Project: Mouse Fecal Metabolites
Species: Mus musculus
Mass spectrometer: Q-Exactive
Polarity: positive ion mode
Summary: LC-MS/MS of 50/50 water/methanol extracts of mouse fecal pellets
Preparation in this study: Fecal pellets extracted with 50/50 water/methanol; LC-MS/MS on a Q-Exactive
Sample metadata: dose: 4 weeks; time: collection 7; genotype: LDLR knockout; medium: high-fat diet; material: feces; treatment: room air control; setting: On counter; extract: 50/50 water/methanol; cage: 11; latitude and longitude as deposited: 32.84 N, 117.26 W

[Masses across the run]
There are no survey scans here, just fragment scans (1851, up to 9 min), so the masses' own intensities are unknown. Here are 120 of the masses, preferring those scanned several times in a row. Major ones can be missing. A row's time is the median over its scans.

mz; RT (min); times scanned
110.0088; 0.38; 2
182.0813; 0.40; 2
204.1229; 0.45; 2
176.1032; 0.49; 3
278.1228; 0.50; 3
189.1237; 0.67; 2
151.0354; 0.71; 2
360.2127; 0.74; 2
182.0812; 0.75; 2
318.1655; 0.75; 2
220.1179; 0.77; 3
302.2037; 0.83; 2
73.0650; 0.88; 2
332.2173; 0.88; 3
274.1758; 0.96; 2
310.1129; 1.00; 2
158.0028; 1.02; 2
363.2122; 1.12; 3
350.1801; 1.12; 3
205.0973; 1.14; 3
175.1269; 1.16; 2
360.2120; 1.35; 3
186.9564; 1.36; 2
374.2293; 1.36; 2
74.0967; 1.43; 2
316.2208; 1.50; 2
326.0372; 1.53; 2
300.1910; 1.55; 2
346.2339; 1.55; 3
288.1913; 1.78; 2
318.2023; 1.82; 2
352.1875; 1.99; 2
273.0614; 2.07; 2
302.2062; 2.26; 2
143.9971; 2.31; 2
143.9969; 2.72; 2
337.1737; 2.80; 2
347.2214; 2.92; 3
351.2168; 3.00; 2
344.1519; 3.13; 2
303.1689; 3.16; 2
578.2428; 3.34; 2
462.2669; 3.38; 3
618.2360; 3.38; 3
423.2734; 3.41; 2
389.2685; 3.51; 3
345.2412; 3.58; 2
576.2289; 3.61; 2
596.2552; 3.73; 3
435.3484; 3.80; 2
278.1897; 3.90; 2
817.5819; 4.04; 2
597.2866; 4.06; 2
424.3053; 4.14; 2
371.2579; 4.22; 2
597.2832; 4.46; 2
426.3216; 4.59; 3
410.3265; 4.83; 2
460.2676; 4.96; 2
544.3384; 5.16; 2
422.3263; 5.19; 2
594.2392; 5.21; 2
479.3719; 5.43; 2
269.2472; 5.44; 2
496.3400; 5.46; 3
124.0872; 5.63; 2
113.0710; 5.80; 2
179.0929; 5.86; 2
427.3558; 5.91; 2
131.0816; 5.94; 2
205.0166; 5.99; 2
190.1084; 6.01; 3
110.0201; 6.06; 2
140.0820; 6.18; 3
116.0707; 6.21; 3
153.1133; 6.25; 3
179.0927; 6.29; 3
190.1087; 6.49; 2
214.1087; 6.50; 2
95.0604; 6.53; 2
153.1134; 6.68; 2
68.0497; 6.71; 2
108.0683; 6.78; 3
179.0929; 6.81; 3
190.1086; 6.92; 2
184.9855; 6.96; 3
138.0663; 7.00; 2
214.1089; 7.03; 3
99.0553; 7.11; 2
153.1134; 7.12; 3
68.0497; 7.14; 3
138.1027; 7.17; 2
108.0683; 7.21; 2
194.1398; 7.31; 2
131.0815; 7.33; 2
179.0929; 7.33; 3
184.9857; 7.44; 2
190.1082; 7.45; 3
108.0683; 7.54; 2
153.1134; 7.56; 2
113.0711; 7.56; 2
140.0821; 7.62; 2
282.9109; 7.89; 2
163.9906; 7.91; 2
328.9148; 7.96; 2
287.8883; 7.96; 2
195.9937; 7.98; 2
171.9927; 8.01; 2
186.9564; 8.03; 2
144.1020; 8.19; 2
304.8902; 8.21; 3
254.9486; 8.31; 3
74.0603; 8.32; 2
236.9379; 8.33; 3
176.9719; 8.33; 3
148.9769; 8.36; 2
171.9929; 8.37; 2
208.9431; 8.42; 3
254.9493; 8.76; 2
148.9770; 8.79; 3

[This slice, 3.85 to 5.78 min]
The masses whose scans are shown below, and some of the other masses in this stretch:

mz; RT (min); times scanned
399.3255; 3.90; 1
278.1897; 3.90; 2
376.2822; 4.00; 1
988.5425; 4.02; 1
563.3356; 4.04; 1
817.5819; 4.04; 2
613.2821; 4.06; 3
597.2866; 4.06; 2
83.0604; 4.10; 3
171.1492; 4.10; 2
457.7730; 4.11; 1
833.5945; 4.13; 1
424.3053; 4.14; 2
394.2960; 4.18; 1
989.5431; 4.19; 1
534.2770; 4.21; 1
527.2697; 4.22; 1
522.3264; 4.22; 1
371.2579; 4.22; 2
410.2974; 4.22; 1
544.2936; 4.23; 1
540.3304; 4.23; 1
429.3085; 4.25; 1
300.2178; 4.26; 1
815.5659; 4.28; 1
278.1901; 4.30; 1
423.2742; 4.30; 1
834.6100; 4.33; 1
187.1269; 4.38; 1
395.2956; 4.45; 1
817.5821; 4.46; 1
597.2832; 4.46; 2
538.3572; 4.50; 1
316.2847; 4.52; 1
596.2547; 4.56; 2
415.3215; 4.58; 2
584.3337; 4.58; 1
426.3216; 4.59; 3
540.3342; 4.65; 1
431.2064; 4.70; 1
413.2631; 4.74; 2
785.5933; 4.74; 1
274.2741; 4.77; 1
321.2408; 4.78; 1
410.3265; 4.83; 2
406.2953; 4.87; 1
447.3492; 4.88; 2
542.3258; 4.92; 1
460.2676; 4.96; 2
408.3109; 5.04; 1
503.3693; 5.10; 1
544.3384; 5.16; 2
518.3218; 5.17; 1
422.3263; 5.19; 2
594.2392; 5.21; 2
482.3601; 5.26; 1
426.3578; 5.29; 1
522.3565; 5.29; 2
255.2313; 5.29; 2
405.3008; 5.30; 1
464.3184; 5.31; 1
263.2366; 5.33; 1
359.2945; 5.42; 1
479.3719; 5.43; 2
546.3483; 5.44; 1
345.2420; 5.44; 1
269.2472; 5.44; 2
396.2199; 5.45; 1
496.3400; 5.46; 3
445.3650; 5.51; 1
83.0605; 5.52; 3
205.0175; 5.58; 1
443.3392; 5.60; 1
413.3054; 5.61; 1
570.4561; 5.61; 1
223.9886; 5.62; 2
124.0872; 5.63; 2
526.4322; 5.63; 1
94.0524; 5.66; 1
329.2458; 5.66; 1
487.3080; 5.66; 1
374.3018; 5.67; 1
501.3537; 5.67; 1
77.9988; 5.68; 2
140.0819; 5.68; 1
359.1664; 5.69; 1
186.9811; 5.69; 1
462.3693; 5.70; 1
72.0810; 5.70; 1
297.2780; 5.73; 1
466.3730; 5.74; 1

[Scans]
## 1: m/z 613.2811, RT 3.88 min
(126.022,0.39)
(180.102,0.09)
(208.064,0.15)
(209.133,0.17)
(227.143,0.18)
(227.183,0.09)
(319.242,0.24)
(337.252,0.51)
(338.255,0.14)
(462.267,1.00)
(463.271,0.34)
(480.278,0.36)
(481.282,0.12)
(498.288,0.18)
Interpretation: Tentatively 3-Sulfocholyltaurine, CC(CCC(=O)NCCS(=O)(=O)O)C1CCC2C3C(O)CC4CC(OS(=O)(=O)O)CCC4(C)C3CC(O)C12C or a related isomer (C26H45NO10S2, [M+NH4]+). Class: Steroids and steroid derivatives.
Peaks:
126.022 = C2H8NO3S+
180.102 = C10H14NO2+
208.064 = C7H14NO4S+
227.143 = C16H19O+
227.183 = C14H27S+
462.267 = C22H40NO9+
480.278 = C22H42NO10+
Ranked candidates for C26H45NO10S2 [M+NH4]+:
3-Sulfocholyltaurine, CC(CCC(=O)NCCS(=O)(=O)O)C1CCC2C3C(O)CC4CC(OS(=O)(=O)O)CCC4(C)C3CC(O)C12C (0.28)
CC(CCC(=O)NCCS(=O)(=O)O)C1CCC2C3C(OS(=O)(=O)O)CC4CC(O)CCC4(C)C3CC(O)C12C (0.14)
CC(CCC(=O)NCCS(=O)(=O)O)C1CCC2C3C(O)CC4CC(O)CCC4(C)C3CC(OS(=O)(=O)O)C12C (in silico) (0.03)
none of these (0.55)

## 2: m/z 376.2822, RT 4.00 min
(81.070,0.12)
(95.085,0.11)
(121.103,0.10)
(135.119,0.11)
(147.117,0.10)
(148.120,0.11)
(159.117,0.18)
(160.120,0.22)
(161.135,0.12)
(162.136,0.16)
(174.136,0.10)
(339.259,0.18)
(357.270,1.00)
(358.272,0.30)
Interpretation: Ion formula probably C23H38NO3+.

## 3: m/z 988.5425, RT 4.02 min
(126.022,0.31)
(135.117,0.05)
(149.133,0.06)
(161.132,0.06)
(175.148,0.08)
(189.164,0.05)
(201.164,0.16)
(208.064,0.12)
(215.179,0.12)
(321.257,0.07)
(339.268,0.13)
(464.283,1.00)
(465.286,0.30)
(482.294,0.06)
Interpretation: Fragments with one fitting formula: 161.132 C12H17+, 149.133 C11H17+, 135.117 C10H15+.

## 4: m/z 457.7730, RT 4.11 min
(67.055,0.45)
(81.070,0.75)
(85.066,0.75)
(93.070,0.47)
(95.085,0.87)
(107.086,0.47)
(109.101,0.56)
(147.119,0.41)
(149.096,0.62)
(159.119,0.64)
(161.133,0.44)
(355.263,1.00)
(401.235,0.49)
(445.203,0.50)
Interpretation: Fragments with one fitting formula: 161.133 C12H17+, 109.101 C8H13+, 107.086 C8H11+, 95.085 C7H11+, 93.070 C7H9+, 85.066 C5H9O+, 81.070 C6H9+, 67.055 C5H7+.

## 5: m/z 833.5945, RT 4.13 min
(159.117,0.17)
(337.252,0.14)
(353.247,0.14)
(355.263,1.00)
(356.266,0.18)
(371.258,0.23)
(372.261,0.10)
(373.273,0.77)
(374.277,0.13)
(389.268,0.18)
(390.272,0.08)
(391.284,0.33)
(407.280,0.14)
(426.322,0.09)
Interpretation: Fragments with one fitting formula: 159.117 C12H15+.

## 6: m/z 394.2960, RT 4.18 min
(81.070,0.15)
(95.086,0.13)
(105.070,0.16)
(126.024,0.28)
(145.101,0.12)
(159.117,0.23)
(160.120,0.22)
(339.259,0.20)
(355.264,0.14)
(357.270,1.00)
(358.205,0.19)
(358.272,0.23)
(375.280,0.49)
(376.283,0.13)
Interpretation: Fragments with one fitting formula: 159.117 C12H15+, 145.101 C11H13+, 105.070 C8H9+, 95.086 C7H11+, 81.070 C6H9+.

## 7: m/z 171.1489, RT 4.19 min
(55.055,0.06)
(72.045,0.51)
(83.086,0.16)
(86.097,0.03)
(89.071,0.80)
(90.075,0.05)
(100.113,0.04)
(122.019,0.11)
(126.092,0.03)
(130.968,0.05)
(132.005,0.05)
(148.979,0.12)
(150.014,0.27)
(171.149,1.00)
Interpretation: [M+H]+ of C9H18N2O; best candidate, uncertain: 3-Cyclohexyl-1,1-dimethylurea, CN(C)C(=O)NC1CCCCC1. Class: Organic carbonic acids and derivatives.
Peaks:
55.055 = C4H7+
72.045 = C3H6NO+
83.086 = C6H11+
86.097 = C5H12N+
89.071 = C3H9N2O+
171.149 = precursor
Ranked candidates for C9H18N2O [M+H]+:
3-Cyclohexyl-1,1-dimethylurea, CN(C)C(=O)NC1CCCCC1 (0.63)
none of these (0.37)

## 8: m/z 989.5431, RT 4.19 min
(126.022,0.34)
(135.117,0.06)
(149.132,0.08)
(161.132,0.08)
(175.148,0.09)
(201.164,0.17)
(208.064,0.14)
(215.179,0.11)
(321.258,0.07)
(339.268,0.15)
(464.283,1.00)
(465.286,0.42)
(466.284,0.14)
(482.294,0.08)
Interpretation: Fragments with one fitting formula: 161.132 C12H17+, 149.132 C11H17+, 135.117 C10H15+.

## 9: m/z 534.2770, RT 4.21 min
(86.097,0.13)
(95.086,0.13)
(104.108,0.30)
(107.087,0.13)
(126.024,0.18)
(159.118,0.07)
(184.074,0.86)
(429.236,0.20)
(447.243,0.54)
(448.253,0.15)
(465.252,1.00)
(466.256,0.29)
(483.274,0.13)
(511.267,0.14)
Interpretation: Fragments with one fitting formula: 95.086 C7H11+, 86.097 C5H12N+.

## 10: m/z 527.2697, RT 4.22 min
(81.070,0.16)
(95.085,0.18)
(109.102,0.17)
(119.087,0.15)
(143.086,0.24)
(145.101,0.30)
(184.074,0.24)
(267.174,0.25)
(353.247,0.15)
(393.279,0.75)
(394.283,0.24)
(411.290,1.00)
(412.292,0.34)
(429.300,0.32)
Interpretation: Likely formula C27H42O8S ([M+H]+, ion C27H43O8S+).

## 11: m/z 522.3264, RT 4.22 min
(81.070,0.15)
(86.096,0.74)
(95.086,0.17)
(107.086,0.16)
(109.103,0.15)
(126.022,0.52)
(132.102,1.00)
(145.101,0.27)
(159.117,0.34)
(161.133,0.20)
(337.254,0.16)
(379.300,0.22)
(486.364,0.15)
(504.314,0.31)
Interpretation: Fragments with one fitting formula: 161.133 C12H17+, 159.117 C12H15+, 145.101 C11H13+, 107.086 C8H11+, 95.086 C7H11+, 86.096 C5H12N+, 81.070 C6H9+. Candidate ion formulas, none certain: C29H48NO5S+, score 0.42.

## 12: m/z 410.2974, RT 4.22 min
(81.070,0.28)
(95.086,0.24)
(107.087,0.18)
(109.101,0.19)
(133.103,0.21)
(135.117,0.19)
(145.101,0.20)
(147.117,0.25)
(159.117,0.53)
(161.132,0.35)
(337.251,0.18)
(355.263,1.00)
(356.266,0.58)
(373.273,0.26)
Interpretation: Likely Muricholic acid, CC(CCC(=O)O)C1CCC2C3C(O)C(O)C4CC(O)CCC4(C)C3CCC12C or a close isomer (C24H40O5, [M+H]+). Class: Steroids and steroid derivatives. What was isolated is the M+1 isotope of that ion.

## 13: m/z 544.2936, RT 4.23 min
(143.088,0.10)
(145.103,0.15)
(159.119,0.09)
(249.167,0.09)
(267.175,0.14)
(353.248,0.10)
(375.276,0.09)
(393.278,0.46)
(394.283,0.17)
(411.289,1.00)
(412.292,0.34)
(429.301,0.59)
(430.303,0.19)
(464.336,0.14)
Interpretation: Appears at about the same time as scan 10, and together they fit one molecule, C27H42O8S, as [M+H]+ there and [M+NH4]+ here. The ion is then C27H46NO8S+.

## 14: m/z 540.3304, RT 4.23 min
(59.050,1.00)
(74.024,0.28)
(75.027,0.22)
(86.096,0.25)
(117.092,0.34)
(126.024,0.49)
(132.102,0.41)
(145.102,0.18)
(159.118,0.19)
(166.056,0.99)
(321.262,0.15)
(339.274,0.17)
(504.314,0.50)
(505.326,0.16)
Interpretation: Ion formula probably C29H50NO6S+. Class: Steroids and steroid derivatives.
Peaks:
59.050 = C3H7O+
74.024 = C2H4NO2+
75.027 = C3H7S+
86.096 = C5H12N+
132.102 = C6H14NO2+
145.102 = C11H13+
159.118 = C12H15+
339.274 = C21H39OS+
504.314 = C29H46NO4S+

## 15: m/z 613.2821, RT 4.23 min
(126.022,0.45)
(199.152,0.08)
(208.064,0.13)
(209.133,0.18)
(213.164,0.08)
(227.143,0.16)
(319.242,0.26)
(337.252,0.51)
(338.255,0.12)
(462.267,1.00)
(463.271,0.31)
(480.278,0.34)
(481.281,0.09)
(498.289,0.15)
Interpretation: Tentatively 3-Sulfocholyltaurine, CC(CCC(=O)NCCS(=O)(=O)O)C1CCC2C3C(O)CC4CC(OS(=O)(=O)O)CCC4(C)C3CC(O)C12C or a related isomer (C26H45NO10S2, [M+NH4]+). Class: Steroids and steroid derivatives.
Peaks:
126.022 = C2H8NO3S+
199.152 = C12H23S+
208.064 = C7H14NO4S+
213.164 = C16H21+
227.143 = C16H19O+
462.267 = C22H40NO9+
480.278 = C22H42NO10+
498.289 = C23H48NO6S2+
Ranked candidates for C26H45NO10S2 [M+NH4]+:
3-Sulfocholyltaurine, CC(CCC(=O)NCCS(=O)(=O)O)C1CCC2C3C(O)CC4CC(OS(=O)(=O)O)CCC4(C)C3CC(O)C12C (0.28)
CC(CCC(=O)NCCS(=O)(=O)O)C1CCC2C3C(OS(=O)(=O)O)CC4CC(O)CCC4(C)C3CC(O)C12C (0.14)
CC(CCC(=O)NCCS(=O)(=O)O)C1CCC2C3C(O)CC4CC(O)CCC4(C)C3CC(OS(=O)(=O)O)C12C (in silico) (0.03)
none of these (0.55)

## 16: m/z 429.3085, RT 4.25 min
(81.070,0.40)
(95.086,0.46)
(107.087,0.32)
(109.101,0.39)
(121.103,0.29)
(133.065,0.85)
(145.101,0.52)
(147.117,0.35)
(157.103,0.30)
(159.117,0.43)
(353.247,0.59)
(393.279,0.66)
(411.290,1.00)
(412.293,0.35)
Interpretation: Fragments with one fitting formula: 159.117 C12H15+, 147.117 C11H15+, 145.101 C11H13+, 109.101 C8H13+, 95.086 C7H11+, 81.070 C6H9+.

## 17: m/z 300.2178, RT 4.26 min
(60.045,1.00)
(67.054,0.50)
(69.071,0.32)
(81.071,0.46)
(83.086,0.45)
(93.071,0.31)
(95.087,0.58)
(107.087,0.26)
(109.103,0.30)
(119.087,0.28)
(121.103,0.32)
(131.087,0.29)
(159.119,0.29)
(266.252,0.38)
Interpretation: Ion formula C16H30NO4+; adduct and structure open. This scan alone may not settle the call.
Peaks:
67.054 = C5H7+
69.071 = C5H9+
81.071 = C6H9+
83.086 = C6H11+
93.071 = C7H9+
95.087 = C7H11+
107.087 = C8H11+

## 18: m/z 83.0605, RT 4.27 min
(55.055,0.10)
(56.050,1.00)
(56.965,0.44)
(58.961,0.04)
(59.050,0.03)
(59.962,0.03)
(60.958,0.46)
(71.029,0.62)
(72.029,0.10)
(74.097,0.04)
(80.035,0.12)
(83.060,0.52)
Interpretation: Ion formula C4H7N2+; adduct and structure open. This scan alone may not settle the call. Much of the strong signal is not assigned to this ion.

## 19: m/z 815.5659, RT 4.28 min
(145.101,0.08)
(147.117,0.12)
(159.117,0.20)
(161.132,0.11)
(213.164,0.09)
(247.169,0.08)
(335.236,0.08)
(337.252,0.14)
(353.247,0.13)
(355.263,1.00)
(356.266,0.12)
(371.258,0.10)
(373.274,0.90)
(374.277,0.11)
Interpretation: Fragments with one fitting formula: 161.132 C12H17+, 159.117 C12H15+, 147.117 C11H15+, 145.101 C11H13+.

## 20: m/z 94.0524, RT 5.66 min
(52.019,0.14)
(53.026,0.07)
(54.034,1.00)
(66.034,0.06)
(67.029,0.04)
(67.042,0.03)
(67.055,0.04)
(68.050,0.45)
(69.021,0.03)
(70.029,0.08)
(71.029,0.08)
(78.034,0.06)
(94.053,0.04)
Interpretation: Fragments with one fitting formula: 78.034 C5H4N+, 66.034 C4H4N+, 54.034 C3H4N+, 52.019 C3H2N+.

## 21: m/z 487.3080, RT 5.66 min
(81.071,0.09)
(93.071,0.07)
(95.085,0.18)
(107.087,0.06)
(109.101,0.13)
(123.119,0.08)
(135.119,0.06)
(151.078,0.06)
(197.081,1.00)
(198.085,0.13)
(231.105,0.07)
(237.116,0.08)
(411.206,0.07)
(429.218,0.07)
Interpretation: Fragments with one fitting formula: 109.101 C8H13+, 107.087 C8H11+, 95.085 C7H11+, 93.071 C7H9+, 81.071 C6H9+.

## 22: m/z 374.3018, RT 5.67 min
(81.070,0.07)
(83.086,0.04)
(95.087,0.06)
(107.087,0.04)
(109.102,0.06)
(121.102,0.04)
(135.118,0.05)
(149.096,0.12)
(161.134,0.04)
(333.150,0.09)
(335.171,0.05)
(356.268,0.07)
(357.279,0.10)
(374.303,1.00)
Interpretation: Ion formula probably C22H41NNaO2+. Another ion of the same compound would help confirm this.

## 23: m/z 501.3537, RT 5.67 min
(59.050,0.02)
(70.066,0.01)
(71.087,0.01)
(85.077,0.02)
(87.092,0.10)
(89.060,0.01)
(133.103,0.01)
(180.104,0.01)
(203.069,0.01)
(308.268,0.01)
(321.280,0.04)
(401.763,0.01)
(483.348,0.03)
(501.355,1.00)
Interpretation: Fragments with one fitting formula: 89.060 C4H9O2+, 87.092 C4H11N2+, 85.077 C4H9N2+, 71.087 C5H11+, 70.066 C4H8N+, 59.050 C3H7O+.

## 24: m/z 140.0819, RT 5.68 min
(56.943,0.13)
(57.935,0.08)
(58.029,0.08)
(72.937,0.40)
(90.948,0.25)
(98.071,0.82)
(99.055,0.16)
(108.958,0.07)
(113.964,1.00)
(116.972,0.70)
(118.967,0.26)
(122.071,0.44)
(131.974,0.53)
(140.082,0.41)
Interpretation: Likely formula C6H9N3O ([M+H]+, ion C6H10N3O+). Much of the strong signal is not assigned to this ion.

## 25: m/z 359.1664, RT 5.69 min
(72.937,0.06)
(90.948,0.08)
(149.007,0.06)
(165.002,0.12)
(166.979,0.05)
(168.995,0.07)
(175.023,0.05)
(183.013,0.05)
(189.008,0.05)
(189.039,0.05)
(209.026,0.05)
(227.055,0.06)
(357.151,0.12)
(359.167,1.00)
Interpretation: Probably not a sample metabolite as such: iron adduct ion, FeC17H34NOCl+. This scan alone may not settle the call.

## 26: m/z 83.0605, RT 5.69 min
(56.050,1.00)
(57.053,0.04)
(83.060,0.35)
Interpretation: Likely formula C4H6N2 ([M+H]+, ion C4H7N2+).
Peaks:
56.050 = C3H6N+
83.060 = precursor
Ranked candidates for C4H6N2 [M+H]+:
Fomepizole, Cc1cn[nH]c1 (0.39)
4-methylimidazole, Cc1cnc[nH]1 (0.09)
none of these (0.52)

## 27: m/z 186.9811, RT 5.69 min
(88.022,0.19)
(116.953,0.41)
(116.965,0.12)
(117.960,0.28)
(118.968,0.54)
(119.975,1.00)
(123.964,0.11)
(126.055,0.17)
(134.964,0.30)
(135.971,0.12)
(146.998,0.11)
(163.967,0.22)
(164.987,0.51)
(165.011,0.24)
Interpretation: Reads as inorganic or metal-containing ion.

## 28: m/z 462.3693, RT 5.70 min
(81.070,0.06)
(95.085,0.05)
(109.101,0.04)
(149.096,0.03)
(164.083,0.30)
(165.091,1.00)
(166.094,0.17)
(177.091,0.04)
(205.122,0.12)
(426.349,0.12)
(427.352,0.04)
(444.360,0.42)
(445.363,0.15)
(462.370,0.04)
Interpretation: Precursor loses H2O to 444.360, 2 H2O to 426.349. Candidate ion formulas, none certain: C27H48N3O3+, score 0.76; C25H53NO4P+, score 0.23. If right, neutral C27H47N3O3, [M+H]+. Under C27H48N3O3+: fragments: 444.360 C27H46N3O2+, 426.349 C27H44N3O+, 205.122 C13H17O2+, 177.091 C11H13O2+, 165.091 C10H13O2+, 109.101 C8H13+, 95.085 C7H11+, 81.070 C6H9+.

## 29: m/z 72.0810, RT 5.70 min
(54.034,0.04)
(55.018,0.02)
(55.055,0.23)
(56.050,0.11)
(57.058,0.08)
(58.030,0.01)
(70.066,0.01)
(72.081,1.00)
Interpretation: Likely formula C4H9N ([M+H]+, ion C4H10N+).
Peaks:
55.055 = C4H7+
56.050 = C3H6N+
72.081 = precursor
Ranked candidates for C4H9N [M+H]+:
Pyrrolidine, C1CCNC1 (0.26)
3-Buten-1-amine, C=CCCN (0.08)
cyclopropyl(methanidyl)azanium, [CH2-][NH2+]C1CC1 (0.03)
none of these (0.63)

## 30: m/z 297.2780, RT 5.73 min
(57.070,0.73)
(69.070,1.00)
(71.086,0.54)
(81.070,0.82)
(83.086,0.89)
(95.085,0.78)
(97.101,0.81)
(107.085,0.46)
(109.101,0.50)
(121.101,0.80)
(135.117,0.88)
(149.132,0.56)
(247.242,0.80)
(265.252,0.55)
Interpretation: A weak lead: FA 18:1 methyl ester, C19H36O2, [M+H]+.
Peaks:
57.070 = C4H9+
69.070 = C5H9+
71.086 = C5H11+
81.070 = C6H9+
83.086 = C6H11+
95.085 = C7H11+
97.101 = C7H13+
107.085 = C8H11+
109.101 = C8H13+
121.101 = C9H13+
135.117 = C10H15+
149.132 = C11H17+
247.242 = C18H31+
265.252 = C18H33O+

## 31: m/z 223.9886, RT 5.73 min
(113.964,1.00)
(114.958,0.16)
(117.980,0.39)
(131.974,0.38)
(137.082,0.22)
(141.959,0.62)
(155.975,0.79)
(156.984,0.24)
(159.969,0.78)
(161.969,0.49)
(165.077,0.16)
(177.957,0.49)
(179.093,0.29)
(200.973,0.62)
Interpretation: Reads as inorganic or metal-containing ion.

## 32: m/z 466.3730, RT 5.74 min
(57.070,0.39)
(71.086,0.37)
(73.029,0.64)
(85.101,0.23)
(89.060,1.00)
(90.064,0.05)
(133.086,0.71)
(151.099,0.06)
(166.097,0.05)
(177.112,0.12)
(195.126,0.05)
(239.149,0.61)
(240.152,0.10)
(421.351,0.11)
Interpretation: Likely formula C24H48O7 ([M+NH4]+, ion C24H52NO7+). Class: Carboxylic acids and derivatives. This scan alone may not settle the call.
Peaks:
57.070 = C4H9+
71.086 = C5H11+
73.029 = C3H5O2+
85.101 = C6H13+
239.149 = C10H23O6+
421.351 = C23H49O6+
Ranked candidates for C24H48O7 [M+NH4]+:
CCCCCCCCCCCCCC(=O)OCCOCCOCCOCCOCCO (0.06)
CCCCCCCCCCCCCOCCOCCOCCOCCOCCOC=O (in silico) (0.05)
CCCCCCCCCCCCOCCOCCOCCOCCOCCOC(C)=O (0.03)
none of these (0.86)

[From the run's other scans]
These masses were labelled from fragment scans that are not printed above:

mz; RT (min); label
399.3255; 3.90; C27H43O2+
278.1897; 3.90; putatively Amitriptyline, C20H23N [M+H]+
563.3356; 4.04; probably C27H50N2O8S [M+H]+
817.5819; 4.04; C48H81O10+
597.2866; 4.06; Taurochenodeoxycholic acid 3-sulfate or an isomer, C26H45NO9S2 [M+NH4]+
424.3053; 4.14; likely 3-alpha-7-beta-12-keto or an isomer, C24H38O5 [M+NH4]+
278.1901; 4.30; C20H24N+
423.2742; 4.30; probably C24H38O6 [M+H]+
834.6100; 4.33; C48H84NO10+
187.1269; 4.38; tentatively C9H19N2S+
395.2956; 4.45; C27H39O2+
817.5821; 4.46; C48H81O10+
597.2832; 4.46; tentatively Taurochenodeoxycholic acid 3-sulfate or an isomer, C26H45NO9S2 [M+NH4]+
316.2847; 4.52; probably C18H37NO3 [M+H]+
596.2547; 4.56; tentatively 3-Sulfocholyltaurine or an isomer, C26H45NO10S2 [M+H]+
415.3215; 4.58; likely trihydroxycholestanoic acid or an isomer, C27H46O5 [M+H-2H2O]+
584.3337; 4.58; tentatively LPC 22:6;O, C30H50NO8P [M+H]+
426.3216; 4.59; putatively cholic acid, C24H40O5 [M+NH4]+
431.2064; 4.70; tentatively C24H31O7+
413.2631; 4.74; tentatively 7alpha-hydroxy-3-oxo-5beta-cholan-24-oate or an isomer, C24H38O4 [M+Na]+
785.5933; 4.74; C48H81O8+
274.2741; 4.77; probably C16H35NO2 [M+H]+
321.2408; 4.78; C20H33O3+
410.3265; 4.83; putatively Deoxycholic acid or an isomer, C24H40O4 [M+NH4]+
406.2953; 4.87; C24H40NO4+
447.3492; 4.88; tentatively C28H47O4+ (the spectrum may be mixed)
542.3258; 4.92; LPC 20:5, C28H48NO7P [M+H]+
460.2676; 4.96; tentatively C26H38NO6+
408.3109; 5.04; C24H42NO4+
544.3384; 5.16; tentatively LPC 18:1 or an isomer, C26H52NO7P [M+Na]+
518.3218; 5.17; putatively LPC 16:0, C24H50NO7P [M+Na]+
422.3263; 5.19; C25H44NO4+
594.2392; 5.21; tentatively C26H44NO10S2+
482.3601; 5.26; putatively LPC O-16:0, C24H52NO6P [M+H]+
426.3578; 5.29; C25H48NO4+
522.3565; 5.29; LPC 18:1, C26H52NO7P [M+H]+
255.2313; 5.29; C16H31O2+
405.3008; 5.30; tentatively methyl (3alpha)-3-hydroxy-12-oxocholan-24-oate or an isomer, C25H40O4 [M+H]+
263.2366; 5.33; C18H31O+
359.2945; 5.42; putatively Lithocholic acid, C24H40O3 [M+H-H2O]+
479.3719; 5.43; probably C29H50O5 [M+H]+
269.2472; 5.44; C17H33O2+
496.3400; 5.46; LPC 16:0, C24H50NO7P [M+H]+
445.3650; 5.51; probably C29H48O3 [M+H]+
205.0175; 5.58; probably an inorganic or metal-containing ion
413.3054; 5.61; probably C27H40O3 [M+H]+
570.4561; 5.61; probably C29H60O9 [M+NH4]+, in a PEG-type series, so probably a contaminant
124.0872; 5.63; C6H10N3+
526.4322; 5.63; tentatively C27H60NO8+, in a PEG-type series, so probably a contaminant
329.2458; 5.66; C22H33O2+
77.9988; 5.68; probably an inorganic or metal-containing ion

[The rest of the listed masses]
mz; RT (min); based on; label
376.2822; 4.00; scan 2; tentatively C23H38NO3+
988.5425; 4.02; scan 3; unknown
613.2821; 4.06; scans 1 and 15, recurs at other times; tentatively 3-Sulfocholyltaurine or an isomer, C26H45NO10S2 [M+NH4]+ (perhaps background, or a peak's tail)
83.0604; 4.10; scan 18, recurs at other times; probably C4H7N2+ (the spectrum may be mixed) (perhaps background, or a peak's tail)
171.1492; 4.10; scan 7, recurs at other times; tentatively 3-Cyclohexyl-1,1-dimethylurea, C9H18N2O [M+H]+ (perhaps background, or a peak's tail)
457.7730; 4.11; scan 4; unknown
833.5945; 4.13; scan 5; unknown
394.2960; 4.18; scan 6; unknown
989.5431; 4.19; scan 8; unknown
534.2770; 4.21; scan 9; unknown
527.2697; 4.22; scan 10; probably C27H42O8S [M+H]+
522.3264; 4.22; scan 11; unknown
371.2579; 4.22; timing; probably [M+H-2H2O]+ of the molecule that gives 424.3053 (likely 3-alpha-7-beta-12-keto or an isomer)
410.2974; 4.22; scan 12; perhaps an isotope peak of C24H41O5+
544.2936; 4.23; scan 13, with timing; probably [M+NH4]+ of the molecule that gives 527.2697 (C27H42O8S)
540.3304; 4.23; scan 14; tentatively C29H50NO6S+
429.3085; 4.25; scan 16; unknown
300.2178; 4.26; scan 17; probably C16H30NO4+
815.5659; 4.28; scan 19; unknown
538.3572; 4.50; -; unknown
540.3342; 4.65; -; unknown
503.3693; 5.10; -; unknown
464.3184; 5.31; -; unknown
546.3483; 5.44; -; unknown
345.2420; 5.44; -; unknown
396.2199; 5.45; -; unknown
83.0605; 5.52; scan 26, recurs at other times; probably C4H6N2 [M+H]+ (perhaps background, or a peak's tail)
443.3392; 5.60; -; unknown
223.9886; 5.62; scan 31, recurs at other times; probably an inorganic or metal-containing ion (perhaps background, or a peak's tail)
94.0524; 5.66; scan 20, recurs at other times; unknown (perhaps background, or a peak's tail)
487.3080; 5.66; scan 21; unknown
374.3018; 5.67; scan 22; tentatively C22H41NNaO2+
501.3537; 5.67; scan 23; unknown
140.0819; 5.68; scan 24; probably C6H9N3O [M+H]+ (the spectrum may be mixed)
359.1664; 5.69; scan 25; probably an iron adduct ion
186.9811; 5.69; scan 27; probably an inorganic or metal-containing ion
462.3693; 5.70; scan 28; unknown
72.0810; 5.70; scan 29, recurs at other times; probably C4H9N [M+H]+ (perhaps background, or a peak's tail)
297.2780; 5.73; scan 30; tentatively FA 18:1 methyl ester, C19H36O2 [M+H]+
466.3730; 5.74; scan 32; probably C24H48O7 [M+NH4]+

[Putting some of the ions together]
- At 4.14 min, 2 masses probably come from one molecule, likely 3-alpha-7-beta-12-keto or an isomer (C24H38O5): 424.3053 [M+NH4]+ and 371.2579 [M+H-2H2O]+.
- At 4.22 min, 2 masses probably come from one molecule, C27H42O8S: 527.2697 [M+H]+ and 544.2936 [M+NH4]+.